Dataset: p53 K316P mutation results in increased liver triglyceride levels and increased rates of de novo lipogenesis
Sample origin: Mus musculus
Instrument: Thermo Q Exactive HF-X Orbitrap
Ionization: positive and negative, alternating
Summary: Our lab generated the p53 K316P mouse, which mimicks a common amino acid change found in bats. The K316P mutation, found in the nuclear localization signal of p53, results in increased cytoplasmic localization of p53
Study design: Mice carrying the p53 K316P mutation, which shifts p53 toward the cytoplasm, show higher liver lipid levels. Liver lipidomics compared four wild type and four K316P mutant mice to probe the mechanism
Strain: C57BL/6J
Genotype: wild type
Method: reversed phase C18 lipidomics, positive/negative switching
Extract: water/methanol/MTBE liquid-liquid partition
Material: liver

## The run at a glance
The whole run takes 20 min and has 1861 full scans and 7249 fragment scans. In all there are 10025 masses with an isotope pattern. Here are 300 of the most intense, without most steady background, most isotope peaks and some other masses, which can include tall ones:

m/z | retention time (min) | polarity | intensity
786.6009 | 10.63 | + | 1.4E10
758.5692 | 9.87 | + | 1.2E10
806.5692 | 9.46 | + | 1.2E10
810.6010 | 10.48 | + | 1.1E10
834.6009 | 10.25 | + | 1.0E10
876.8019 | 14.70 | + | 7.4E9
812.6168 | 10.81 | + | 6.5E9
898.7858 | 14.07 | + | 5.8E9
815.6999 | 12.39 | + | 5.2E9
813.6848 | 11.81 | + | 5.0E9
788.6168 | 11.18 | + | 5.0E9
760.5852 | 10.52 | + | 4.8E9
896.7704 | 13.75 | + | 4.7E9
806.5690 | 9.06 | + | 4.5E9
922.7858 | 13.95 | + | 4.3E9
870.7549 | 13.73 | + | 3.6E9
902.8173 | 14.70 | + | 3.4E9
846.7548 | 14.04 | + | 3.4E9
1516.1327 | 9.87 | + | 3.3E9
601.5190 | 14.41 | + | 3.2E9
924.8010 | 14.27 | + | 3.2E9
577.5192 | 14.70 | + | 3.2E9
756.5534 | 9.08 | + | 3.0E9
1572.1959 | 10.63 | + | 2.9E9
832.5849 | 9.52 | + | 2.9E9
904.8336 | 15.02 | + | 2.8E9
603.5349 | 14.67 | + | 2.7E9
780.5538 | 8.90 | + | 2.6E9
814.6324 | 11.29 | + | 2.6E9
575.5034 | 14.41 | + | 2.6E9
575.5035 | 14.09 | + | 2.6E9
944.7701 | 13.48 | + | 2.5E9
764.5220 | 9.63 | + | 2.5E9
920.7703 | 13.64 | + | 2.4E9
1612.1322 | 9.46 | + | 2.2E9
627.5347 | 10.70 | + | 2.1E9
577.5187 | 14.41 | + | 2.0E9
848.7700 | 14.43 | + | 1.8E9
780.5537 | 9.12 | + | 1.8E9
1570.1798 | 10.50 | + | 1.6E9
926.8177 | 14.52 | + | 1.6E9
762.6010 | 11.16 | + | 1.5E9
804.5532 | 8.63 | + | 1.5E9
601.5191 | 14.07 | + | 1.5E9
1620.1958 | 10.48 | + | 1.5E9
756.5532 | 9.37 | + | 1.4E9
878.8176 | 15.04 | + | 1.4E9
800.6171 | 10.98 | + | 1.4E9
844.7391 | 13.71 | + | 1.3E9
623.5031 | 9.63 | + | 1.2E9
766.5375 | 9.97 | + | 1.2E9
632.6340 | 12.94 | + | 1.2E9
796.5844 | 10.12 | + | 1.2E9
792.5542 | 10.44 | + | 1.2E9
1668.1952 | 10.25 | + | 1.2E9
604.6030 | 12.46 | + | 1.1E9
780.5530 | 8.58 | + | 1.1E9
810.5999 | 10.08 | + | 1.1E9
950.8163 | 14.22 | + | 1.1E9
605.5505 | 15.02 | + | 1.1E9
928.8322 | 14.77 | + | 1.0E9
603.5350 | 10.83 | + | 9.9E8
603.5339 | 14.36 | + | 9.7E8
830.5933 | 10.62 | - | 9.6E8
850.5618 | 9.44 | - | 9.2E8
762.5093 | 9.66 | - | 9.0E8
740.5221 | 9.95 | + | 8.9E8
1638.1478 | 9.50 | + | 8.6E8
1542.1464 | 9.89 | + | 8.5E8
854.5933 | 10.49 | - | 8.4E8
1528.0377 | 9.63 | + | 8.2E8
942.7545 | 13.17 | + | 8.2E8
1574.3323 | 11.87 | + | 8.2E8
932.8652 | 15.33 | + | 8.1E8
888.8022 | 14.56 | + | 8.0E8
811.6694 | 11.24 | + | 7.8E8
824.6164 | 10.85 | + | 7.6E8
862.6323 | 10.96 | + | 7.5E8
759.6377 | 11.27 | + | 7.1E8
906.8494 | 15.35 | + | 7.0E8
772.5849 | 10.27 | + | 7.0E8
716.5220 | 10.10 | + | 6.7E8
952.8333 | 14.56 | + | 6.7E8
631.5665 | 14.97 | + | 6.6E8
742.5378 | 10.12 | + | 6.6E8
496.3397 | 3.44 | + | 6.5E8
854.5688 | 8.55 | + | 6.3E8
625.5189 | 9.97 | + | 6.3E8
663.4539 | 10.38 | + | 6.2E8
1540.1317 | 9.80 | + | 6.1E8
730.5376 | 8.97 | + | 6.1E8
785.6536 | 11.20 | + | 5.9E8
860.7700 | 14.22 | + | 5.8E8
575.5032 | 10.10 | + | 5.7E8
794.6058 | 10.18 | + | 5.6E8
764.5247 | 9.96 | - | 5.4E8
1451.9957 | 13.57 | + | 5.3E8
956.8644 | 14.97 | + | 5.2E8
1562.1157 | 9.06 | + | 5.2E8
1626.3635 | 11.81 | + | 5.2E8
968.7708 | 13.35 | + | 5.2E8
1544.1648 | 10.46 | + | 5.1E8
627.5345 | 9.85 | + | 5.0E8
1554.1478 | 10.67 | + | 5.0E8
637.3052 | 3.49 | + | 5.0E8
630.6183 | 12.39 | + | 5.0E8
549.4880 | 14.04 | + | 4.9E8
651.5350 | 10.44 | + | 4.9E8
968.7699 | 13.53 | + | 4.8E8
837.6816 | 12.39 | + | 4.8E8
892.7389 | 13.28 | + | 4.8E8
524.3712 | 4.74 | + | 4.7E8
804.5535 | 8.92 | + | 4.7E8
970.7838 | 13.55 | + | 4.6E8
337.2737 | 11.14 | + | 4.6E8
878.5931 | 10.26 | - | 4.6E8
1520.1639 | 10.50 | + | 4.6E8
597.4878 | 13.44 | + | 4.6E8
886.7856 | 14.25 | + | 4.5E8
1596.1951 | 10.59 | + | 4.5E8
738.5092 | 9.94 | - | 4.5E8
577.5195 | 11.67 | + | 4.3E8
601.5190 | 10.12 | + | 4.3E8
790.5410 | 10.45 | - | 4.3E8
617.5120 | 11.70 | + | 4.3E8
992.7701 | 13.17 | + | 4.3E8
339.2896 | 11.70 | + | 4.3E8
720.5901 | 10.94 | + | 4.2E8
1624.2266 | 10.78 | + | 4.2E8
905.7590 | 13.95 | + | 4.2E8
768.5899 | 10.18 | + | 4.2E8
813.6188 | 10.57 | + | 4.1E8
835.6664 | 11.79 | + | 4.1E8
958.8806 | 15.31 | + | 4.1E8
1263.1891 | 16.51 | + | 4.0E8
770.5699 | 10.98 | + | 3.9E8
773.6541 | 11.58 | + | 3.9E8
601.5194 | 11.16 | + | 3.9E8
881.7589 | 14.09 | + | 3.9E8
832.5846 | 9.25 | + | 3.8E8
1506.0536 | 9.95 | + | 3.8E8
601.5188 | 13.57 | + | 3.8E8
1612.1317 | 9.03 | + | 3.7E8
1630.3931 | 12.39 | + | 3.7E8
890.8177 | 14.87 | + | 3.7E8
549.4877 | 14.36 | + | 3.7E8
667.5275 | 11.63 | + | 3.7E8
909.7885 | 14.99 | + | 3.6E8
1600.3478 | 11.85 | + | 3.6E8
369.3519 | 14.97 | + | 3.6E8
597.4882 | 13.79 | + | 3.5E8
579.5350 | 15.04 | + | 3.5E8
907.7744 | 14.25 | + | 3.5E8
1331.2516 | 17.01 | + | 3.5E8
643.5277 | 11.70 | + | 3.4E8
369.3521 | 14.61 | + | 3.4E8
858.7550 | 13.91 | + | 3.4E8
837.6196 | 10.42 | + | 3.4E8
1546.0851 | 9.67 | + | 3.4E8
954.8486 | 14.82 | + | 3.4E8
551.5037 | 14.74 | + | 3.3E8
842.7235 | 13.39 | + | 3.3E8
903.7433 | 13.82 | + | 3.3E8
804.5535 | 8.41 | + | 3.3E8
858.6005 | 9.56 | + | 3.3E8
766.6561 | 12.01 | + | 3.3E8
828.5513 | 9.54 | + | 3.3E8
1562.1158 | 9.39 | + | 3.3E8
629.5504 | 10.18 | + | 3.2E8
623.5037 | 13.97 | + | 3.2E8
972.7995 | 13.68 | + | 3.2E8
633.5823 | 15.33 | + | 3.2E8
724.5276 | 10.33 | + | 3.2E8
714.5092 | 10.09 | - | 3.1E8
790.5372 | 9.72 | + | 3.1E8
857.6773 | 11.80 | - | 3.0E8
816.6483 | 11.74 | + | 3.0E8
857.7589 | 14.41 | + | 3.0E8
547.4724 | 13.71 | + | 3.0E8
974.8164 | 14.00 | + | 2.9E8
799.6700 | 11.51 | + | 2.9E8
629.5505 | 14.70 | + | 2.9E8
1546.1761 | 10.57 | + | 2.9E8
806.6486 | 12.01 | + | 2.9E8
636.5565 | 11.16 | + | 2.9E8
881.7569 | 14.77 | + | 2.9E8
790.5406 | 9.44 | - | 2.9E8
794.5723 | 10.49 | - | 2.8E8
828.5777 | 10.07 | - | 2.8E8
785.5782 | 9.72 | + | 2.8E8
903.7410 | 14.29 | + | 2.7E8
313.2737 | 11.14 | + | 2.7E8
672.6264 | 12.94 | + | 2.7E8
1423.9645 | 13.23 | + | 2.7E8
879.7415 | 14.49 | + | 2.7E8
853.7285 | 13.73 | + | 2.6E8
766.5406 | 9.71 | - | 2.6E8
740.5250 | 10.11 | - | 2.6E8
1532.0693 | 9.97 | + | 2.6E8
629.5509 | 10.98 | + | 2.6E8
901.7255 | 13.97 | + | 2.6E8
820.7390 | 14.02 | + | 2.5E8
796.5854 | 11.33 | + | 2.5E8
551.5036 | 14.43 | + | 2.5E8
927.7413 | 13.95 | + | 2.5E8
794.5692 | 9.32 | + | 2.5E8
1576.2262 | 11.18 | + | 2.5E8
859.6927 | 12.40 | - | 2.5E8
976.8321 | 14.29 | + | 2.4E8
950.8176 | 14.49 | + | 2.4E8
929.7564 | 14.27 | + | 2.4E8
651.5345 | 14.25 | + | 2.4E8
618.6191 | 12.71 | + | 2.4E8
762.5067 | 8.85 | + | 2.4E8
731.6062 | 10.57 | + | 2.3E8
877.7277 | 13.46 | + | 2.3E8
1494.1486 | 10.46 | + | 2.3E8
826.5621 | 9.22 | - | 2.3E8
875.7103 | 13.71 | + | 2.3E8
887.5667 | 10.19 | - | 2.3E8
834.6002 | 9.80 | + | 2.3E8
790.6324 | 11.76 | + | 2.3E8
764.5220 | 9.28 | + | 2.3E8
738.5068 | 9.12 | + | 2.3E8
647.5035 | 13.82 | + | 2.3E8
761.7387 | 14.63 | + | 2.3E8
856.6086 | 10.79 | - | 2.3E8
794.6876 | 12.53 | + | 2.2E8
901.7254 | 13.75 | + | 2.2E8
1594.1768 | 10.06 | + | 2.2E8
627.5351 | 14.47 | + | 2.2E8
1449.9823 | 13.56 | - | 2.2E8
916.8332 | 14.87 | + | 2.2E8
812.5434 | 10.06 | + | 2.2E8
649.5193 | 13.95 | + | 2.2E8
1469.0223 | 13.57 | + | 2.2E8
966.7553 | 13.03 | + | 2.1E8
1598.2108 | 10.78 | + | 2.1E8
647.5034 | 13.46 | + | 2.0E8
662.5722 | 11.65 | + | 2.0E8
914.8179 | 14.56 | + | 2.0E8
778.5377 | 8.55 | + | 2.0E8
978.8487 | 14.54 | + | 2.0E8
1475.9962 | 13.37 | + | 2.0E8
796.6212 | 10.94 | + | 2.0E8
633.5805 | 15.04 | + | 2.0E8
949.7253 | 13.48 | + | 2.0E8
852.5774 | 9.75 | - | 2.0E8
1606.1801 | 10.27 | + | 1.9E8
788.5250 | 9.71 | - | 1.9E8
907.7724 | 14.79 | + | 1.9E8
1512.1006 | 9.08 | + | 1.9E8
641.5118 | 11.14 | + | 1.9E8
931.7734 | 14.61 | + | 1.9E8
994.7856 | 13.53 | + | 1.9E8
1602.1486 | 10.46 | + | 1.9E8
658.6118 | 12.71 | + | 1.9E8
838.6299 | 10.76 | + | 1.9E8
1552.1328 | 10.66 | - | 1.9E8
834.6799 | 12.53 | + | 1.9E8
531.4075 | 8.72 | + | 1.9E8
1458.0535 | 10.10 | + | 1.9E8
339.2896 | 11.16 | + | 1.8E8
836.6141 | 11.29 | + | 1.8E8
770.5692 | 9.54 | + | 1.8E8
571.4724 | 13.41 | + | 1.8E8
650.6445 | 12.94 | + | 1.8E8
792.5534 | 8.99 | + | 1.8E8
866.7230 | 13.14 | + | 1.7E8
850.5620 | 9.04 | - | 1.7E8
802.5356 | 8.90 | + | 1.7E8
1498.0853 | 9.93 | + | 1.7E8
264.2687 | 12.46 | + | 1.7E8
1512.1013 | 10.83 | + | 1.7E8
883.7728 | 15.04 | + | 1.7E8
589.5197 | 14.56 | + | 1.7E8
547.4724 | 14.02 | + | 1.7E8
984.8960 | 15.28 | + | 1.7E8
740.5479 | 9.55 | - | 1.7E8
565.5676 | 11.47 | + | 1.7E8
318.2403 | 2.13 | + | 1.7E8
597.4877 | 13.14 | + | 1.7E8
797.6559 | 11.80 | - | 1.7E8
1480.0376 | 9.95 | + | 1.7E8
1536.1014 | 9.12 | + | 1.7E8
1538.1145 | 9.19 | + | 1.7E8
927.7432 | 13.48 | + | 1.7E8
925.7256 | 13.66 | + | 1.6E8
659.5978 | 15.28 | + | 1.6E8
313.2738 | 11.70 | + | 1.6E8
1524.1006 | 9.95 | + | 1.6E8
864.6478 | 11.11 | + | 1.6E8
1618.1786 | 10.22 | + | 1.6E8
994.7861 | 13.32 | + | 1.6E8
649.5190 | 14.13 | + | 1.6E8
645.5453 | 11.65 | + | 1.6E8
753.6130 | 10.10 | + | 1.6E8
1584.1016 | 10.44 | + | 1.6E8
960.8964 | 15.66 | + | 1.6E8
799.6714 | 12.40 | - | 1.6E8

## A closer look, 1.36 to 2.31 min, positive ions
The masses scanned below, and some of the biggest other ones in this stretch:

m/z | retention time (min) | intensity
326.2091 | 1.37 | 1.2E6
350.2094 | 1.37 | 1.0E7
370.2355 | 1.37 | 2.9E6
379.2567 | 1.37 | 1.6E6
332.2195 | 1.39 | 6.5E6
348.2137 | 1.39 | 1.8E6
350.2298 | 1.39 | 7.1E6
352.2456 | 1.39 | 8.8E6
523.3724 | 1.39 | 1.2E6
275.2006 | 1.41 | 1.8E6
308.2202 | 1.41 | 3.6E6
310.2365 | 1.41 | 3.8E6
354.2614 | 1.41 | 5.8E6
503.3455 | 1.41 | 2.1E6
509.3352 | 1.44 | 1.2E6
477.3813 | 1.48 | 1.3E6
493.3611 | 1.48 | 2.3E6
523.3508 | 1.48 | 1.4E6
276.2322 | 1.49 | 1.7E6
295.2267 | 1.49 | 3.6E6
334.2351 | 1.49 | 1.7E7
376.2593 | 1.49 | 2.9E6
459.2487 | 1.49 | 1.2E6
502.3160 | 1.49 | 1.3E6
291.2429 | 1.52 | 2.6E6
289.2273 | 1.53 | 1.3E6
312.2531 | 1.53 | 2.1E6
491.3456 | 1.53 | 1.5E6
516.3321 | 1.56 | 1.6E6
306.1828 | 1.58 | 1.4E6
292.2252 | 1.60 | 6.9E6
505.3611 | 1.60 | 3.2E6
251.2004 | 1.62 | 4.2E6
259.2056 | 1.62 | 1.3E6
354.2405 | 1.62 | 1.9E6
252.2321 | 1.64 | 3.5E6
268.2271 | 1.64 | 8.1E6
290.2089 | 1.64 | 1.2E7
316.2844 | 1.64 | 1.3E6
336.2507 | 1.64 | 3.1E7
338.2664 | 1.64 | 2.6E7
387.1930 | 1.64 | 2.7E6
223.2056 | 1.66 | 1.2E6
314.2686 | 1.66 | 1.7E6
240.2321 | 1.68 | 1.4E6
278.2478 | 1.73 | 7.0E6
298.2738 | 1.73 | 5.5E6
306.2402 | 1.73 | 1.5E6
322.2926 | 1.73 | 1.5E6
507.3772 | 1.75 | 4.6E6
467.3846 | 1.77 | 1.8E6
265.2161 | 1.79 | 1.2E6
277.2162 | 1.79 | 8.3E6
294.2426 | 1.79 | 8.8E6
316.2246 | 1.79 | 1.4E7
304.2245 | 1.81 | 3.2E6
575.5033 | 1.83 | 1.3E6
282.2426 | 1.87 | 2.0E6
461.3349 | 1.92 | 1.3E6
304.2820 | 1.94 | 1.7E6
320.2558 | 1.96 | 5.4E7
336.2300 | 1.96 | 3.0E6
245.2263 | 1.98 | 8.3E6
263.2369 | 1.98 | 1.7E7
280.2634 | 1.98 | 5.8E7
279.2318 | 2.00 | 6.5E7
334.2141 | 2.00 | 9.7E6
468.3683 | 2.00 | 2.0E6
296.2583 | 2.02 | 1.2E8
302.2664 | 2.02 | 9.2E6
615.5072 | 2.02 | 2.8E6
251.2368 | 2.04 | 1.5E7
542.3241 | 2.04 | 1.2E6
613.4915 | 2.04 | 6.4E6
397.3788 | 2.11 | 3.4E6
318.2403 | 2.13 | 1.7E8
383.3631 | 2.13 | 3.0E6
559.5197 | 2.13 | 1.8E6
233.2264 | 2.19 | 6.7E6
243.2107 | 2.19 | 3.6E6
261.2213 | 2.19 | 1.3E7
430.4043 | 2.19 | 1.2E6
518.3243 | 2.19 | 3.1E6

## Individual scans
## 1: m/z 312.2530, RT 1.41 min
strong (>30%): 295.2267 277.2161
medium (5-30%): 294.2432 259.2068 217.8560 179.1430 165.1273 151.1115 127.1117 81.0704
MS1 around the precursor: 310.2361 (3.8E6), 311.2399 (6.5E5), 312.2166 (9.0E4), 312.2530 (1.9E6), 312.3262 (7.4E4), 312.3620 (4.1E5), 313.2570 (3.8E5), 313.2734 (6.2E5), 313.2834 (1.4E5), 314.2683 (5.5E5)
The ion is C18H34NO3+. (p = 1.00).
Peak assignments:
- m/z 295.2267 C18H31O3+
- m/z 294.2432 C18H32NO2+
- m/z 277.2161 C18H29O2+
- m/z 259.2068 C18H27O+
- m/z 179.1430 C12H19O+
- m/z 165.1273 C11H17O+
- m/z 151.1115 C10H15O+
- m/z 127.1117 C8H15O+
- m/z 81.0704 C6H9+

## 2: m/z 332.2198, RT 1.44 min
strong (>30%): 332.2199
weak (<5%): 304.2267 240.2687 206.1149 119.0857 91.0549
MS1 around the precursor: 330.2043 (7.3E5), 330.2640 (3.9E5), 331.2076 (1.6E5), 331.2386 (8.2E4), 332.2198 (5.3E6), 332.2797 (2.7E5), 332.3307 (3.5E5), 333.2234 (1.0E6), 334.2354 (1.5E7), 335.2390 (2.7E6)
The ion is C18H31NNaO3+. Another ion of the same compound would help confirm this. (p = 0.98).
Peak assignments:
- m/z 332.2199 precursor
- m/z 304.2267 C17H31NNaO2+
- m/z 206.1149 C10H17NNaO2+
- m/z 119.0857 C9H11+
- m/z 91.0549 C7H7+

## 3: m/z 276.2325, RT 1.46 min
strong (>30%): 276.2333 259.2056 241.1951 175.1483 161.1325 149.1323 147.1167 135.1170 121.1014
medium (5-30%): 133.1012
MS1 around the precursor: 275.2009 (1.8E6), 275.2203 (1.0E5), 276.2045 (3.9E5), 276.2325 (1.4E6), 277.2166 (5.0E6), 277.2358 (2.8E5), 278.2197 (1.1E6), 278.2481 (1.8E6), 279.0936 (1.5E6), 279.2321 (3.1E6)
The ion is C18H30NO+. (p = 0.98).
Peak assignments:
- m/z 276.2333 precursor
- m/z 259.2056 C18H27O+
- m/z 241.1951 C18H25+
- m/z 175.1483 C13H19+
- m/z 161.1325 C12H17+
- m/z 149.1323 C11H17+
- m/z 147.1167 C11H15+
- m/z 135.1170 C10H15+
- m/z 133.1012 C10H13+
- m/z 121.1014 C9H13+

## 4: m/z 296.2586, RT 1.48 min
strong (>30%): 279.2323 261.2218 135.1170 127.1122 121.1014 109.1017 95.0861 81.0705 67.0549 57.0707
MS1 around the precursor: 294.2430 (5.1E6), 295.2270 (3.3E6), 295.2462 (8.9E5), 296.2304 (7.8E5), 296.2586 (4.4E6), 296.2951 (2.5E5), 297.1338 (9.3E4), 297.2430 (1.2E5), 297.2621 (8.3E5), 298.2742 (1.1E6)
The ion is C18H34NO2+. (p = 1.00).
Peak assignments:
- m/z 279.2323 C18H31O2+
- m/z 261.2218 C18H29O+
- m/z 135.1170 C10H15+
- m/z 127.1122 C8H15O+
- m/z 121.1014 C9H13+
- m/z 109.1017 C8H13+
- m/z 95.0861 C7H11+
- m/z 81.0705 C6H9+
- m/z 67.0549 C5H7+
- m/z 57.0707 C4H9+

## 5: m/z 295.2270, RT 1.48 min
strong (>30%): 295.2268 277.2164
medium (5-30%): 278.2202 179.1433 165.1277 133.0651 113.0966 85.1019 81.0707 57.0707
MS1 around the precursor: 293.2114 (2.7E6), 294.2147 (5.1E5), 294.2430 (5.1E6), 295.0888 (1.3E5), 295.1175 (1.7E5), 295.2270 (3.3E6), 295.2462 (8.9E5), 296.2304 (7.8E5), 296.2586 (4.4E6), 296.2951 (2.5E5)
Elutes with scan 1, and together they fit one molecule, C18H33NO3, as [M+H]+ there and [M+H-NH3]+ here. That would make the ion C18H31O3+.
Peak assignments:
- m/z 295.2268 precursor
- m/z 277.2164 C18H29O2+
- m/z 179.1433 C12H19O+
- m/z 165.1277 C11H17O+
- m/z 133.0651 C9H9O+
- m/z 113.0966 C7H13O+
- m/z 85.1019 C6H13+
- m/z 81.0707 C6H9+
- m/z 57.0707 C4H9+

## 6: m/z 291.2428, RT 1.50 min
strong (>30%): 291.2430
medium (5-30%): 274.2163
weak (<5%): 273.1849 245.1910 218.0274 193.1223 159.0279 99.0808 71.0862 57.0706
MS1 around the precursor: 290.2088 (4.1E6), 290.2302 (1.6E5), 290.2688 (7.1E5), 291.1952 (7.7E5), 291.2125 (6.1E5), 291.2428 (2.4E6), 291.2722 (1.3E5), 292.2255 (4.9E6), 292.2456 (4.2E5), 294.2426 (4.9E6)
Best formula C18H30N2O as [M+H]+; not identified further.
Peak assignments:
- m/z 291.2430 precursor
- m/z 274.2163 C18H28NO+
- m/z 245.1910 C17H25O+
- m/z 99.0808 C6H11O+
- m/z 71.0862 C5H11+
- m/z 57.0706 C4H9+

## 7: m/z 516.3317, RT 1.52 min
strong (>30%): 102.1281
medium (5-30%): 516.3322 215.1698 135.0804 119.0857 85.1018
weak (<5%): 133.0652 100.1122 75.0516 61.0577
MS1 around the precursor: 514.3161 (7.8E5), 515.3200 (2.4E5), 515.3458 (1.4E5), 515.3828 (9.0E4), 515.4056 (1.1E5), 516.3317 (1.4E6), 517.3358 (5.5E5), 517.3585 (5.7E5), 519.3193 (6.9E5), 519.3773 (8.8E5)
Candidate ion formulas, none certain: C30H46NO6+ 0.84. If C30H46NO6+: assigned product ions: 135.0804 C9H11O+, 119.0857 C9H11+, 102.1281 C6H16N+, 85.1018 C6H13+. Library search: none.

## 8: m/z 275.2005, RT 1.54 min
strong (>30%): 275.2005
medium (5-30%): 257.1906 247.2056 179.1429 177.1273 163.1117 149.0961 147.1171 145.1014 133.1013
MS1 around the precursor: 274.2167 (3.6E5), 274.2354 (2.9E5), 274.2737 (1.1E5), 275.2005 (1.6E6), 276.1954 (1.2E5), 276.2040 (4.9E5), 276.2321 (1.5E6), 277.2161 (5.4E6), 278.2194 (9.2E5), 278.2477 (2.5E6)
The ion is C18H27O2+. (p = 0.99).
Peak assignments:
- m/z 275.2005 precursor
- m/z 257.1906 C18H25O+
- m/z 247.2056 C17H27O+
- m/z 179.1429 C12H19O+
- m/z 177.1273 C12H17O+
- m/z 163.1117 C11H15O+
- m/z 149.0961 C10H13O+
- m/z 147.1171 C11H15+
- m/z 145.1014 C11H13+
- m/z 133.1013 C10H13+

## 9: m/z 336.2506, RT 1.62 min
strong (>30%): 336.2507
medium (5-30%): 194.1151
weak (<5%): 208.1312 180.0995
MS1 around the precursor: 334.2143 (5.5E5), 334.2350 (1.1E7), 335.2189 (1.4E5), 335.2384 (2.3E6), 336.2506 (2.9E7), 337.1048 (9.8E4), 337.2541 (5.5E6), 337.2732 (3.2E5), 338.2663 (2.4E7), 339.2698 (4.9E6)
The ion is C18H35NNaO3+. Another ion of the same compound would help confirm this. (p = 0.98).
Peak assignments:
- m/z 336.2507 precursor
- m/z 208.1312 C10H19NNaO2+
- m/z 194.1151 C9H17NNaO2+
- m/z 180.0995 C8H15NNaO2+

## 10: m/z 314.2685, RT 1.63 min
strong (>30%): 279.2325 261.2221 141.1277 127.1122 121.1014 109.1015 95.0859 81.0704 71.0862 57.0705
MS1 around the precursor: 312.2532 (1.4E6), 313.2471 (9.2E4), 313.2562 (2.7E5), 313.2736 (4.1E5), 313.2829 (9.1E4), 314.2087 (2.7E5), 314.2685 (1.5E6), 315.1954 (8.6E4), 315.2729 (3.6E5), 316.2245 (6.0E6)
The ion is C18H36NO3+. (p = 1.00).
Peak assignments:
- m/z 279.2325 C18H31O2+
- m/z 261.2221 C18H29O+
- m/z 141.1277 C9H17O+
- m/z 127.1122 C8H15O+
- m/z 121.1014 C9H13+
- m/z 109.1015 C8H13+
- m/z 95.0859 C7H11+
- m/z 81.0704 C6H9+
- m/z 71.0862 C5H11+
- m/z 57.0705 C4H9+

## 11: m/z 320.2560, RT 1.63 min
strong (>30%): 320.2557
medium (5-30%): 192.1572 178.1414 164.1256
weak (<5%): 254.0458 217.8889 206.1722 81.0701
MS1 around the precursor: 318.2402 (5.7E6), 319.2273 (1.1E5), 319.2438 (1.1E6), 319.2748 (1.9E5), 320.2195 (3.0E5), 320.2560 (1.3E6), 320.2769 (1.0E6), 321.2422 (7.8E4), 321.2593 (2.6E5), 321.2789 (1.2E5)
The ion is C18H35NNaO2+. Another ion of the same compound would help confirm this. The spectrum may be mixed.

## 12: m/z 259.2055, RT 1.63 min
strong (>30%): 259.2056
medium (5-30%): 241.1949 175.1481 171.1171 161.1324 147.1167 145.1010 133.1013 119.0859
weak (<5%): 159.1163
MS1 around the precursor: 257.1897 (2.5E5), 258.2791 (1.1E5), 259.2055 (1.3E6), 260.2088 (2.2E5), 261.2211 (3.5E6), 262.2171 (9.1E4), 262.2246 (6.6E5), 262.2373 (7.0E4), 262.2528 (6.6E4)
The ion is C18H27O+. May be an in-source fragment. (p = 1.00).
Peak assignments:
- m/z 259.2056 precursor
- m/z 241.1949 C18H25+
- m/z 175.1481 C13H19+
- m/z 171.1171 C13H15+
- m/z 161.1324 C12H17+
- m/z 147.1167 C11H15+
- m/z 145.1010 C11H13+
- m/z 133.1013 C10H13+
- m/z 119.0859 C9H11+

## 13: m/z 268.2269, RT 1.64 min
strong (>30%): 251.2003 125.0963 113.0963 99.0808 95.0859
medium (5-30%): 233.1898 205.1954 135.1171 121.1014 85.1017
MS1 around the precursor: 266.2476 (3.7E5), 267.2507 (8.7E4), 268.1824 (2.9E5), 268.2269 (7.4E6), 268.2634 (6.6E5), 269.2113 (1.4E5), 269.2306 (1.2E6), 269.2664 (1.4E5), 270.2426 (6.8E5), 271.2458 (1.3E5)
The ion is C16H30NO2+. (p = 0.99).
Peak assignments:
- m/z 251.2003 C16H27O2+
- m/z 233.1898 C16H25O+
- m/z 205.1954 C15H25+
- m/z 135.1171 C10H15+
- m/z 125.0963 C8H13O+
- m/z 121.1014 C9H13+
- m/z 113.0963 C7H13O+
- m/z 99.0808 C6H11O+
- m/z 95.0859 C7H11+
- m/z 85.1017 C6H13+

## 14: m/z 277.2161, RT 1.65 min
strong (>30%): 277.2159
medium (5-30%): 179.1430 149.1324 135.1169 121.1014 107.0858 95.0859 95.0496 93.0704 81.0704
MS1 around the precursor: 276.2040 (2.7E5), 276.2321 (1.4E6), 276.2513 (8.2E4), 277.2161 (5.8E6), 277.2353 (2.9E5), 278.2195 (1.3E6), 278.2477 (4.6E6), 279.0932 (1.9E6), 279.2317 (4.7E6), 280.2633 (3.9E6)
The ion is C18H29O2+. (p = 1.00).
Peak assignments:
- m/z 277.2159 precursor
- m/z 179.1430 C12H19O+
- m/z 149.1324 C11H17+
- m/z 135.1169 C10H15+
- m/z 121.1014 C9H13+
- m/z 107.0858 C8H11+
- m/z 95.0859 C7H11+
- m/z 95.0496 C6H7O+
- m/z 93.0704 C7H9+
- m/z 81.0704 C6H9+

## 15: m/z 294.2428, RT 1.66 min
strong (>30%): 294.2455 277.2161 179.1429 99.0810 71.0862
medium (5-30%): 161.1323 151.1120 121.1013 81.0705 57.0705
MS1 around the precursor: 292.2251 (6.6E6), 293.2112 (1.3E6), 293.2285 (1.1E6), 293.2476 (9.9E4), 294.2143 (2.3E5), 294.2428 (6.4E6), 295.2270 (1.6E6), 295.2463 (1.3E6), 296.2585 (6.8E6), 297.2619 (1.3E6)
The ion is C18H32NO2+. (p = 0.99).
Peak assignments:
- m/z 294.2455 precursor
- m/z 277.2161 C18H29O2+
- m/z 179.1429 C12H19O+
- m/z 161.1323 C12H17+
- m/z 151.1120 C10H15O+
- m/z 121.1013 C9H13+
- m/z 99.0810 C6H11O+
- m/z 81.0705 C6H9+
- m/z 71.0862 C5H11+
- m/z 57.0705 C4H9+

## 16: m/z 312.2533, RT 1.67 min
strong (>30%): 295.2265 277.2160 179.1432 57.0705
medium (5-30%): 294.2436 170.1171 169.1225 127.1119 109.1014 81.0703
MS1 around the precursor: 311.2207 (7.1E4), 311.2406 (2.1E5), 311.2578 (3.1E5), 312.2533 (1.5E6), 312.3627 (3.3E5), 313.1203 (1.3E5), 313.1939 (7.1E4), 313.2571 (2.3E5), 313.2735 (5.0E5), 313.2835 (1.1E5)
The ion is C18H34NO3+. (p = 1.00).
Peak assignments:
- m/z 295.2265 C18H31O3+
- m/z 294.2436 C18H32NO2+
- m/z 277.2160 C18H29O2+
- m/z 179.1432 C12H19O+
- m/z 169.1225 C10H17O2+
- m/z 127.1119 C8H15O+
- m/z 109.1014 C8H13+
- m/z 81.0703 C6H9+
- m/z 57.0705 C4H9+

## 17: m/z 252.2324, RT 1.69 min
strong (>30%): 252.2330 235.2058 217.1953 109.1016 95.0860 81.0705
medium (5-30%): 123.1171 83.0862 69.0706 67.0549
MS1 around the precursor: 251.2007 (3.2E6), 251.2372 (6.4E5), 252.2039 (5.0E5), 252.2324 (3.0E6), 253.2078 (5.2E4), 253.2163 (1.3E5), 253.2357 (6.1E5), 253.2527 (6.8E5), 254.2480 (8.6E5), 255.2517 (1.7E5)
A weak lead: FA 16:2 amide, C16H29NO, [M+H]+. (p = 0.54).
Peak assignments:
- m/z 252.2330 precursor
- m/z 235.2058 C16H27O+
- m/z 217.1953 C16H25+
- m/z 123.1171 C9H15+
- m/z 109.1016 C8H13+
- m/z 95.0860 C7H11+
- m/z 83.0862 C6H11+
- m/z 81.0705 C6H9+
- m/z 69.0706 C5H9+
- m/z 67.0549 C5H7+

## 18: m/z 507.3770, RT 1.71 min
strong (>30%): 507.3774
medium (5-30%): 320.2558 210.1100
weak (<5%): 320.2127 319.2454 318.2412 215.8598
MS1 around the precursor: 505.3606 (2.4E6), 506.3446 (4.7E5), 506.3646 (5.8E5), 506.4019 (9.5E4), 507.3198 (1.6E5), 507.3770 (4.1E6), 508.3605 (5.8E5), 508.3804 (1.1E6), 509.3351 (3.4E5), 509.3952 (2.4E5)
The ion is C27H52N2NaO5+. Another ion of the same compound would help confirm this. (p = 0.91).
Peak assignments:
- m/z 507.3774 precursor
- m/z 320.2558 C18H35NNaO2+
- m/z 210.1100 C9H17NNaO3+

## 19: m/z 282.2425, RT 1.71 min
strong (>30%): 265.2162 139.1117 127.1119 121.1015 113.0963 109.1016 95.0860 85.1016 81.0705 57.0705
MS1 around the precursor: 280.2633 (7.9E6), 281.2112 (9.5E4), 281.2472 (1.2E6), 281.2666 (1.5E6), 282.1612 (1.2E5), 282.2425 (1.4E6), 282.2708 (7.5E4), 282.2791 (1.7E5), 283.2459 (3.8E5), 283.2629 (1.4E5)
The ion is C17H32NO2+. (p = 0.95).
Peak assignments:
- m/z 265.2162 C17H29O2+
- m/z 139.1117 C9H15O+
- m/z 127.1119 C8H15O+
- m/z 121.1015 C9H13+
- m/z 113.0963 C7H13O+
- m/z 109.1016 C8H13+
- m/z 95.0860 C7H11+
- m/z 85.1016 C6H13+
- m/z 81.0705 C6H9+
- m/z 57.0705 C4H9+

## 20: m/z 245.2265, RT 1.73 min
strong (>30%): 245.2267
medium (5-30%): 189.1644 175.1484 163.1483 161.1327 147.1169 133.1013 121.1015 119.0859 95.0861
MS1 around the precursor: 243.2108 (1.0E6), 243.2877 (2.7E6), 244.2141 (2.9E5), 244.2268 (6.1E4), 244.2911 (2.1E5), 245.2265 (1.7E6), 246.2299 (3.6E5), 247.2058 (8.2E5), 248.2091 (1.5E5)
The ion is C18H29+. (p = 1.00).
Peak assignments:
- m/z 245.2267 precursor
- m/z 189.1644 C14H21+
- m/z 175.1484 C13H19+
- m/z 163.1483 C12H19+
- m/z 161.1327 C12H17+
- m/z 147.1169 C11H15+
- m/z 133.1013 C10H13+
- m/z 121.1015 C9H13+
- m/z 119.0859 C9H11+
- m/z 95.0861 C7H11+

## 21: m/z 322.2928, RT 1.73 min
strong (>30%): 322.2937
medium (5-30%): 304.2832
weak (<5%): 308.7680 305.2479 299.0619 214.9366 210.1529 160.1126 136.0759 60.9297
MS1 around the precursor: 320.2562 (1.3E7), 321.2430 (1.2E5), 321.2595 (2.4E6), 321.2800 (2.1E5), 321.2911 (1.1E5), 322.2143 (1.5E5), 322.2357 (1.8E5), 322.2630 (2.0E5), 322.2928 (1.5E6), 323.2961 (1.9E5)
Losses from the precursor: H2O to 304.2832. Formula: undetermined. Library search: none.

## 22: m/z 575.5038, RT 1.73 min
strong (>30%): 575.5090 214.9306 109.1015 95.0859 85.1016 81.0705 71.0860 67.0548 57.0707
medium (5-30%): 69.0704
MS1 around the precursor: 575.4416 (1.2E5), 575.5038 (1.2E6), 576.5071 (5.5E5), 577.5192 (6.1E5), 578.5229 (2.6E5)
Precursor ion composition C37H67O4+; no structure assigned.
Peak assignments:
- m/z 575.5090 precursor
- m/z 109.1015 C8H13+
- m/z 95.0859 C7H11+
- m/z 85.1016 C6H13+
- m/z 81.0705 C6H9+
- m/z 71.0860 C5H11+
- m/z 69.0704 C5H9+
- m/z 67.0548 C5H7+
- m/z 57.0707 C4H9+

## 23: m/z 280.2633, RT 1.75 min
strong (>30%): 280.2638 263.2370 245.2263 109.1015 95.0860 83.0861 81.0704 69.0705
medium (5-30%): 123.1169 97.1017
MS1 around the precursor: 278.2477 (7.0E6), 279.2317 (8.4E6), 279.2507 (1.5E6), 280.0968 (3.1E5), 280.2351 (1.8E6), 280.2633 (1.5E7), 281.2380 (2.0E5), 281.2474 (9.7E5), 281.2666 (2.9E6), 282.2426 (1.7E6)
The ion is C18H34NO+. (p = 1.00). Class: Fatty Acyls.
Peak assignments:
- m/z 280.2638 precursor
- m/z 263.2370 C18H31O+
- m/z 245.2263 C18H29+
- m/z 123.1169 C9H15+
- m/z 109.1015 C8H13+
- m/z 97.1017 C7H13+
- m/z 95.0860 C7H11+
- m/z 83.0861 C6H11+
- m/z 81.0704 C6H9+
- m/z 69.0705 C5H9+

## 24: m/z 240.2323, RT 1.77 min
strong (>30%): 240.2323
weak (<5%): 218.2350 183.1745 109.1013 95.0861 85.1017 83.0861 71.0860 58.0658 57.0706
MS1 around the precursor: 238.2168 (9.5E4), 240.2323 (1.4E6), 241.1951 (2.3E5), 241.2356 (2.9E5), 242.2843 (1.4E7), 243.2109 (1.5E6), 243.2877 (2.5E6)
The ion is C15H30NO+. (p = 1.00).
Peak assignments:
- m/z 240.2323 precursor
- m/z 183.1745 C12H23O+
- m/z 109.1013 C8H13+
- m/z 95.0861 C7H11+
- m/z 85.1017 C6H13+
- m/z 83.0861 C6H11+
- m/z 71.0860 C5H11+
- m/z 58.0658 C3H8N+
- m/z 57.0706 C4H9+

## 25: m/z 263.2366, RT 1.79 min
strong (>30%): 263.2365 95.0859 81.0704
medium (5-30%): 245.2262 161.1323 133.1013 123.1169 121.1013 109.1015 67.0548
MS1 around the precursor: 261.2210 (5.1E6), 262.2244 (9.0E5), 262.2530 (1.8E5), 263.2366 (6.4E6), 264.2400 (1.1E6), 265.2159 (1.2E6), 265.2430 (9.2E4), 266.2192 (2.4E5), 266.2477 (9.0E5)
The ion is C18H31O+. (p = 1.00). Class: Fatty Acyls.
Peak assignments:
- m/z 263.2365 precursor
- m/z 245.2262 C18H29+
- m/z 161.1323 C12H17+
- m/z 133.1013 C10H13+
- m/z 123.1169 C9H15+
- m/z 121.1013 C9H13+
- m/z 109.1015 C8H13+
- m/z 95.0859 C7H11+
- m/z 81.0704 C6H9+
- m/z 67.0548 C5H7+

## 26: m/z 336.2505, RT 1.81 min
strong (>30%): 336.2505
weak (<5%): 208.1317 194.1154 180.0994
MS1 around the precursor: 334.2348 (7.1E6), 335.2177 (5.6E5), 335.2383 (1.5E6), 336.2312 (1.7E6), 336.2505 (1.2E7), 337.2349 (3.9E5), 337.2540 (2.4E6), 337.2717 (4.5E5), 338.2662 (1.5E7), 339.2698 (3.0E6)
Comes out with scan 10, and together they fit one molecule, C18H35NO3, as [M+H]+ there and [M+Na]+ here. So this ion is probably C18H35NNaO3+.
Peak assignments:
- m/z 336.2505 precursor
- m/z 208.1317 C10H19NNaO2+
- m/z 194.1154 C9H17NNaO2+
- m/z 180.0994 C8H15NNaO2+

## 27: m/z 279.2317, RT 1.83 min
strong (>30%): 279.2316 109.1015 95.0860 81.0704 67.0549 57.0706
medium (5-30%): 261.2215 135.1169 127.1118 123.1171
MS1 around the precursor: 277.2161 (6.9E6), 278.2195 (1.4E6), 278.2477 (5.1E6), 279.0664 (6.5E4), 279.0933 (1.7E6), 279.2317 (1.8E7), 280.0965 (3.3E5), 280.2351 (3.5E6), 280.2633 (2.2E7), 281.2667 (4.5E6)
This mass peaks at the same time as that of scan 4, and together they fit one molecule, C18H33NO2, as [M+H]+ there and [M+H-NH3]+ here. The ion is then C18H31O2+.
Peak assignments:
- m/z 279.2316 precursor
- m/z 261.2215 C18H29O+
- m/z 135.1169 C10H15+
- m/z 127.1118 C8H15O+
- m/z 123.1171 C9H15+
- m/z 109.1015 C8H13+
- m/z 95.0860 C7H11+
- m/z 81.0704 C6H9+
- m/z 67.0549 C5H7+
- m/z 57.0706 C4H9+

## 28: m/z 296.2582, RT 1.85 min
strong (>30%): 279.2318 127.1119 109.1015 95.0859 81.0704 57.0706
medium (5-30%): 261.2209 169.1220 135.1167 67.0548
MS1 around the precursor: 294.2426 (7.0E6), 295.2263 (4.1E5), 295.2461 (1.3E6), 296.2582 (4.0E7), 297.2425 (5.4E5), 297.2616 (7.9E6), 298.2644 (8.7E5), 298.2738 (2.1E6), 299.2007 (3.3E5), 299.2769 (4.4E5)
The ion is C18H34NO2+. (p = 0.99).
Peak assignments:
- m/z 279.2318 C18H31O2+
- m/z 169.1220 C10H17O2+
- m/z 135.1167 C10H15+
- m/z 127.1119 C8H15O+
- m/z 109.1015 C8H13+
- m/z 95.0859 C7H11+
- m/z 81.0704 C6H9+
- m/z 67.0548 C5H7+
- m/z 57.0706 C4H9+

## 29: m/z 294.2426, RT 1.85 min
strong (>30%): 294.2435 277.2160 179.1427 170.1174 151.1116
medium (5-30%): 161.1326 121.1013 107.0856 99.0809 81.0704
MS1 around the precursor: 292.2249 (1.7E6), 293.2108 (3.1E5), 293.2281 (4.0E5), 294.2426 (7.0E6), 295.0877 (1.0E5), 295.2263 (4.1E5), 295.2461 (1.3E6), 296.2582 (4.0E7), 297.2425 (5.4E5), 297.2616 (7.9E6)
The ion is C18H32NO2+. (p = 1.00).
Peak assignments:
- m/z 294.2435 precursor
- m/z 277.2160 C18H29O2+
- m/z 179.1427 C12H19O+
- m/z 170.1174 C9H16NO2+
- m/z 161.1326 C12H17+
- m/z 151.1116 C10H15O+
- m/z 121.1013 C9H13+
- m/z 107.0856 C8H11+
- m/z 99.0809 C6H11O+
- m/z 81.0704 C6H9+

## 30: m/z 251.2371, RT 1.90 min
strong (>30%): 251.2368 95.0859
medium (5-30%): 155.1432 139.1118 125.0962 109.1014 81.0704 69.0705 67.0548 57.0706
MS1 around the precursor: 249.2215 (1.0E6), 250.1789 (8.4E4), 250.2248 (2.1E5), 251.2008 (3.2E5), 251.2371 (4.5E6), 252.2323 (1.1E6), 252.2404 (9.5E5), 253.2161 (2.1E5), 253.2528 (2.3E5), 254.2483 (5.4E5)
The ion is C17H31O+. (p = 1.00).
Peak assignments:
- m/z 251.2368 precursor
- m/z 155.1432 C10H19O+
- m/z 139.1118 C9H15O+
- m/z 125.0962 C8H13O+
- m/z 109.1014 C8H13+
- m/z 95.0859 C7H11+
- m/z 81.0704 C6H9+
- m/z 69.0705 C5H9+
- m/z 67.0548 C5H7+
- m/z 57.0706 C4H9+

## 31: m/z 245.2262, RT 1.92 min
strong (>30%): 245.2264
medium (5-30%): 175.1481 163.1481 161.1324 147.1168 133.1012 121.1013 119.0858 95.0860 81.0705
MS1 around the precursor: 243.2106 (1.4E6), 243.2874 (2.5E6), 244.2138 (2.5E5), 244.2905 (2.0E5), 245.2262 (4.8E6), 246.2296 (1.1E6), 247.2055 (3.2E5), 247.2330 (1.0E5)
Elutes with scan 23, which has this ion among its fragments, so it may be a piece broken off in the ion source. From this scan alone: The ion is C18H29+. (p = 1.00).
Peak assignments:
- m/z 245.2264 precursor
- m/z 175.1481 C13H19+
- m/z 163.1481 C12H19+
- m/z 161.1324 C12H17+
- m/z 147.1168 C11H15+
- m/z 133.1012 C10H13+
- m/z 121.1013 C9H13+
- m/z 119.0858 C9H11+
- m/z 95.0860 C7H11+
- m/z 81.0705 C6H9+

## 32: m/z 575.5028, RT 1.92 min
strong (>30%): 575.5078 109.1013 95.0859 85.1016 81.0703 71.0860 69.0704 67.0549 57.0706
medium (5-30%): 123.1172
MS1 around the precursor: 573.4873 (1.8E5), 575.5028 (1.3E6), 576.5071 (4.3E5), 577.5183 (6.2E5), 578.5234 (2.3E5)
The ion is C37H67O4+. (p = 1.00). Class: Glycerolipids.
Peak assignments:
- m/z 575.5078 precursor
- m/z 123.1172 C9H15+
- m/z 109.1013 C8H13+
- m/z 95.0859 C7H11+
- m/z 85.1016 C6H13+
- m/z 81.0703 C6H9+
- m/z 71.0860 C5H11+
- m/z 69.0704 C5H9+
- m/z 67.0549 C5H7+
- m/z 57.0706 C4H9+

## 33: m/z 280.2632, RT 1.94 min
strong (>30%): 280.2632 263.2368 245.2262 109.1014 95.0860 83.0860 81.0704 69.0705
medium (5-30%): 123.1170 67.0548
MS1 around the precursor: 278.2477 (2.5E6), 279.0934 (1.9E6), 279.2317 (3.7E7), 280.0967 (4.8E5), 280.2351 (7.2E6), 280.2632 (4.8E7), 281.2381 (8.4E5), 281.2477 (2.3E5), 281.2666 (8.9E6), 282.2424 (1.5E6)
The ion is C18H34NO+. (p = 1.00). Class: Fatty Acyls.
Peak assignments:
- m/z 280.2632 precursor
- m/z 263.2368 C18H31O+
- m/z 245.2262 C18H29+
- m/z 123.1170 C9H15+
- m/z 109.1014 C8H13+
- m/z 95.0860 C7H11+
- m/z 83.0860 C6H11+
- m/z 81.0704 C6H9+
- m/z 69.0705 C5H9+
- m/z 67.0548 C5H7+

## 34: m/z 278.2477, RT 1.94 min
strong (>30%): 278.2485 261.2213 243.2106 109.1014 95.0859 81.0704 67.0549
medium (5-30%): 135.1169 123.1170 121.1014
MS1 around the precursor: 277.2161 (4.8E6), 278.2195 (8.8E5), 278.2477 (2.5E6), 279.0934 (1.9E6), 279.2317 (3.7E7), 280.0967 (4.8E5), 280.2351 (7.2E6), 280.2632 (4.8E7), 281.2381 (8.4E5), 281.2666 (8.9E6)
This mass peaks at the same time as that of scan 10, and the two masses fit one molecule, C18H35NO3, as [M+H]+ there and [M+H-2H2O]+ here. The ion is then C18H32NO+.
Peak assignments:
- m/z 278.2485 precursor
- m/z 261.2213 C18H29O+
- m/z 243.2106 C18H27+
- m/z 135.1169 C10H15+
- m/z 123.1170 C9H15+
- m/z 121.1014 C9H13+
- m/z 109.1014 C8H13+
- m/z 95.0859 C7H11+
- m/z 81.0704 C6H9+
- m/z 67.0549 C5H7+

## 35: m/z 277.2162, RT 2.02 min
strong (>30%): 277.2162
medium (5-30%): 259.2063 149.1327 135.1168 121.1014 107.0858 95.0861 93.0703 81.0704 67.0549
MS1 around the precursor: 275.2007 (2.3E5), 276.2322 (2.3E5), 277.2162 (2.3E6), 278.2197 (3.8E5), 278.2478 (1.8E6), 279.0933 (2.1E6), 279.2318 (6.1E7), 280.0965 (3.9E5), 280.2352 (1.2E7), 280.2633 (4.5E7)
This mass peaks at the same time as that of scan 15, and the two masses fit one molecule, C18H31NO2, as [M+H]+ there and [M+H-NH3]+ here. So this ion is probably C18H29O2+.
Peak assignments:
- m/z 277.2162 precursor
- m/z 259.2063 C18H27O+
- m/z 149.1327 C11H17+
- m/z 135.1168 C10H15+
- m/z 121.1014 C9H13+
- m/z 107.0858 C8H11+
- m/z 95.0861 C7H11+
- m/z 93.0703 C7H9+
- m/z 81.0704 C6H9+
- m/z 67.0549 C5H7+

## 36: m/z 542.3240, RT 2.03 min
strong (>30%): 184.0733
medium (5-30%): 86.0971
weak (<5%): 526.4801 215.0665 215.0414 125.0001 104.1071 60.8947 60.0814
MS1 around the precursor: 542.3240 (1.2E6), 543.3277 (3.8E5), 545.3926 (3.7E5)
[M+H]+ of LPC 20:5, C28H48NO7P (rule-based lipid annotation). Double-bond position and branching are not determined.
Peak assignments:
- m/z 184.0733 C5H15NO4P+
- m/z 104.1071 C5H14NO+
- m/z 86.0971 C5H12N+

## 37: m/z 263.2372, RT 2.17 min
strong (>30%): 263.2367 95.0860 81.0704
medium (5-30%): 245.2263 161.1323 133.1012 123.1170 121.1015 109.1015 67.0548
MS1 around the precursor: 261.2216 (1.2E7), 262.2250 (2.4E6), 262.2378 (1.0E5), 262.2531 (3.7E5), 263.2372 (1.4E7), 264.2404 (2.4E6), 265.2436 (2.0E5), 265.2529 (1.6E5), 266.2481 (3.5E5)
The ion is C18H31O+. (p = 1.00). Class: Fatty Acyls.
Peak assignments:
- m/z 263.2367 precursor
- m/z 245.2263 C18H29+
- m/z 161.1323 C12H17+
- m/z 133.1012 C10H13+
- m/z 123.1170 C9H15+
- m/z 121.1015 C9H13+
- m/z 109.1015 C8H13+
- m/z 95.0860 C7H11+
- m/z 81.0704 C6H9+
- m/z 67.0548 C5H7+

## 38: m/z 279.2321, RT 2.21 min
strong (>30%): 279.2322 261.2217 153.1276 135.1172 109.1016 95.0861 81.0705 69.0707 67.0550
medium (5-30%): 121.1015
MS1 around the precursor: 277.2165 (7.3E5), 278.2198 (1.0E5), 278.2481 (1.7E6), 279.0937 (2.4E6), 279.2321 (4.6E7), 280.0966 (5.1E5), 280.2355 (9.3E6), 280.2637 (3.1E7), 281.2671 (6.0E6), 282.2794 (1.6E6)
This mass peaks at the same time as that of scan 4, and the two masses fit one molecule, C18H33NO2, as [M+H]+ there and [M+H-NH3]+ here. The ion is then C18H31O2+.
Peak assignments:
- m/z 279.2322 precursor
- m/z 261.2217 C18H29O+
- m/z 153.1276 C10H17O+
- m/z 135.1172 C10H15+
- m/z 121.1015 C9H13+
- m/z 109.1016 C8H13+
- m/z 95.0861 C7H11+
- m/z 81.0705 C6H9+
- m/z 69.0707 C5H9+
- m/z 67.0550 C5H7+

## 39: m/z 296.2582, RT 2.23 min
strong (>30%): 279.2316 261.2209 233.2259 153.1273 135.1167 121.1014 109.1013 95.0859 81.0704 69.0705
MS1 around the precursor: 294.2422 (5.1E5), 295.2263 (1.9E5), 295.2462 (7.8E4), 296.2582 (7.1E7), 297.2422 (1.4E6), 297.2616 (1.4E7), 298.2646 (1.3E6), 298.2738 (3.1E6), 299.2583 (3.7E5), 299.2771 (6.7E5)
The ion is C18H34NO2+. (p = 1.00).
Peak assignments:
- m/z 279.2316 C18H31O2+
- m/z 153.1273 C10H17O+
- m/z 135.1167 C10H15+
- m/z 121.1014 C9H13+
- m/z 109.1013 C8H13+
- m/z 95.0859 C7H11+
- m/z 81.0704 C6H9+
- m/z 69.0705 C5H9+

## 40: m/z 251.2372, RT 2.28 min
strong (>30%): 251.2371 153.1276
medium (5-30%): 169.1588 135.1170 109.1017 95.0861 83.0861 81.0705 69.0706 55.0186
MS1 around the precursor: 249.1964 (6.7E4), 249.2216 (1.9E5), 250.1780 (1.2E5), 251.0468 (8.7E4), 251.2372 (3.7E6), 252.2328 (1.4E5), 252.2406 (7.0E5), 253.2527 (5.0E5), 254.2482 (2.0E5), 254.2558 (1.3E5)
The ion is C17H31O+. (p = 1.00). Class: Organooxygen compounds.
Peak assignments:
- m/z 251.2371 precursor
- m/z 169.1588 C11H21O+
- m/z 153.1276 C10H17O+
- m/z 135.1170 C10H15+
- m/z 109.1017 C8H13+
- m/z 95.0861 C7H11+
- m/z 83.0861 C6H11+
- m/z 81.0705 C6H9+
- m/z 69.0706 C5H9+
- m/z 55.0186 C3H3O+

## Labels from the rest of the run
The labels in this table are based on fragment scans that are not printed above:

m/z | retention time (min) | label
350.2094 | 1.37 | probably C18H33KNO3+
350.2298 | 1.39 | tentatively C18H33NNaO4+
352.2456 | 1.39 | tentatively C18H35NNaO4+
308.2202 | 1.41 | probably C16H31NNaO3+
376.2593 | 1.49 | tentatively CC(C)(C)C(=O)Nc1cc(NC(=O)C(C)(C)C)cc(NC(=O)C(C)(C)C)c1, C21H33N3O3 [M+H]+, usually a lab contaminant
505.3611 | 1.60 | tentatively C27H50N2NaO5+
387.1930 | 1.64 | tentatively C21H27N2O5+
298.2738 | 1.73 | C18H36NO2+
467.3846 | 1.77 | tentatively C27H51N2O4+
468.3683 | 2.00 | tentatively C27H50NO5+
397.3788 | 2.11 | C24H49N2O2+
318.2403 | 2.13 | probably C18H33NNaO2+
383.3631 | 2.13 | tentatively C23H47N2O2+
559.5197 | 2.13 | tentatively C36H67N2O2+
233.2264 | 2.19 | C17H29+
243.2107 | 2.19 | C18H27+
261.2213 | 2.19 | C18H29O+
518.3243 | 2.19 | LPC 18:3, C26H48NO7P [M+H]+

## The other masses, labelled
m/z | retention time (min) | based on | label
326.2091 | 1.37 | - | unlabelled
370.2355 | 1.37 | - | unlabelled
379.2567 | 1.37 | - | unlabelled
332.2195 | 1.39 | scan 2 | probably C18H31NNaO3+
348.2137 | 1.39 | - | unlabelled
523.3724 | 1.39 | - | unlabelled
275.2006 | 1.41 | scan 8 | C18H27O2+
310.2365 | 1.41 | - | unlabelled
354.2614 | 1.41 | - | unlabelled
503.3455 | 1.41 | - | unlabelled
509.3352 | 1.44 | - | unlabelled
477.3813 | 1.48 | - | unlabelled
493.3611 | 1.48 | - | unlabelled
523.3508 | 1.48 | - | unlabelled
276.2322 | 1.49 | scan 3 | C18H30NO+
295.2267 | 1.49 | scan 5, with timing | probably [M+H-NH3]+ of the molecule that gives 312.2531 (C18H33NO3)
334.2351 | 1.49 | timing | probably [M+Na]+ of the molecule that gives 312.2531 (C18H33NO3)
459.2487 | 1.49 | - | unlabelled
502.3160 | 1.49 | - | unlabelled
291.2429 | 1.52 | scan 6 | probably C18H30N2O [M+H]+
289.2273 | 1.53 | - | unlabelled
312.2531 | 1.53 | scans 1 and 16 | C18H34NO3+, which with 334.2351 and 295.2267 fits [M+H]+ of C18H33NO3
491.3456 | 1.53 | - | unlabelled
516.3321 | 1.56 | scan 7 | unlabelled
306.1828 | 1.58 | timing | probably [M+K]+ of the molecule that gives 268.2271 (C16H29NO2)
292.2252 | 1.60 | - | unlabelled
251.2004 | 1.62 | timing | probably [M+H-NH3]+ of the molecule that gives 268.2271 (C16H29NO2)
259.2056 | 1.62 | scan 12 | C18H27O+
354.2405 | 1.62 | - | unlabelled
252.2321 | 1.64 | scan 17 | tentatively FA 16:2 amide, C16H29NO [M+H]+
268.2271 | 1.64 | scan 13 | C16H30NO2+, which with 290.2089, 306.1828 and 251.2004 fits [M+H]+ of C16H29NO2
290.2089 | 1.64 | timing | probably [M+Na]+ of the molecule that gives 268.2271 (C16H29NO2)
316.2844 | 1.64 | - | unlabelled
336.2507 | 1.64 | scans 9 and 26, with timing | probably [M+Na]+ of the molecule that gives 314.2686 (C18H35NO3)
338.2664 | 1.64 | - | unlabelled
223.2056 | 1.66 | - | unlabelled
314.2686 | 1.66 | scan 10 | C18H36NO3+, which with 336.2507 and 278.2478 fits [M+H]+ of C18H35NO3
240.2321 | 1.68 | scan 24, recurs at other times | C15H30NO+ (perhaps background, or a peak's tail)
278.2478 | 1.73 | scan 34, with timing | probably [M+H-2H2O]+ of the molecule that gives 314.2686 (C18H35NO3)
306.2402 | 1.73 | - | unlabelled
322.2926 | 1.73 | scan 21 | unlabelled
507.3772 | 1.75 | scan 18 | probably C27H52N2NaO5+
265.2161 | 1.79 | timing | probably [M+H-NH3]+ of the molecule that gives 282.2426 (C17H31NO2)
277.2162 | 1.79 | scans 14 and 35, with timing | probably [M+H-NH3]+ of the molecule that gives 294.2426 (C18H31NO2)
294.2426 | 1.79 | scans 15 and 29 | C18H32NO2+, which with 316.2246 and 277.2162 fits [M+H]+ of C18H31NO2
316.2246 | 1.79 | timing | probably [M+Na]+ of the molecule that gives 294.2426 (C18H31NO2)
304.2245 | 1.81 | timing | probably [M+Na]+ of the molecule that gives 282.2426 (C17H31NO2)
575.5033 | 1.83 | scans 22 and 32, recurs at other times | C37H67O4+ (perhaps background, or a peak's tail)
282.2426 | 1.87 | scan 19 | C17H32NO2+, which with 304.2245 and 265.2161 fits [M+H]+ of C17H31NO2
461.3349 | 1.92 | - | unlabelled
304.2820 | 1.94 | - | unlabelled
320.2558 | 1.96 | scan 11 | probably C18H35NNaO2+ (the spectrum may be mixed)
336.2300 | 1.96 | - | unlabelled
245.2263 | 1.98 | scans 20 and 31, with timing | C18H29+, probably an in-source fragment of the molecule that gives 280.2634 (C18H34NO+)
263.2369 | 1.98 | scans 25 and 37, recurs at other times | C18H31O+ (perhaps background, or a peak's tail)
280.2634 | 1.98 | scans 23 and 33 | C18H34NO+
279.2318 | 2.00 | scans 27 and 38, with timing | probably [M+H-NH3]+ of the molecule that gives 296.2583 (C18H33NO2)
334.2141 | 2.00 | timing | probably [M+K]+ of the molecule that gives 296.2583 (C18H33NO2)
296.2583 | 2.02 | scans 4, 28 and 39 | C18H34NO2+, which with 334.2141, 613.4915 and 279.2318 fits [M+H]+ of C18H33NO2
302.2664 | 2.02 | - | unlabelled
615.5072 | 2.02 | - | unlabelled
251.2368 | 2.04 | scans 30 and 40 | C17H31O+
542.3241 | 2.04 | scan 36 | LPC 20:5, C28H48NO7P [M+H]+
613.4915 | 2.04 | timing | probably [2M+Na]+ of the molecule that gives 296.2583 (C18H33NO2)
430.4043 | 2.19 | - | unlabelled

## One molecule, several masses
- At 1.53 min, 3 masses probably come from one molecule, C18H33NO3: 312.2531 [M+H]+, 334.2351 [M+Na]+ and 295.2267 [M+H-NH3]+.
- At 1.64 min, 4 masses probably come from one molecule, C16H29NO2: 268.2271 [M+H]+, 290.2089 [M+Na]+, 306.1828 [M+K]+ and 251.2004 [M+H-NH3]+.
- At 1.66 min, 3 masses probably come from one molecule, C18H35NO3: 314.2686 [M+H]+, 336.2507 [M+Na]+ and 278.2478 [M+H-2H2O]+.
- At 1.79 min, 3 masses probably come from one molecule, C18H31NO2: 294.2426 [M+H]+, 316.2246 [M+Na]+ and 277.2162 [M+H-NH3]+.
- At 1.87 min, 3 masses probably come from one molecule, C17H31NO2: 282.2426 [M+H]+, 304.2245 [M+Na]+ and 265.2161 [M+H-NH3]+.
- At 2.02 min, 4 masses probably come from one molecule, C18H33NO2: 296.2583 [M+H]+, 334.2141 [M+K]+, 613.4915 [2M+Na]+ and 279.2318 [M+H-NH3]+.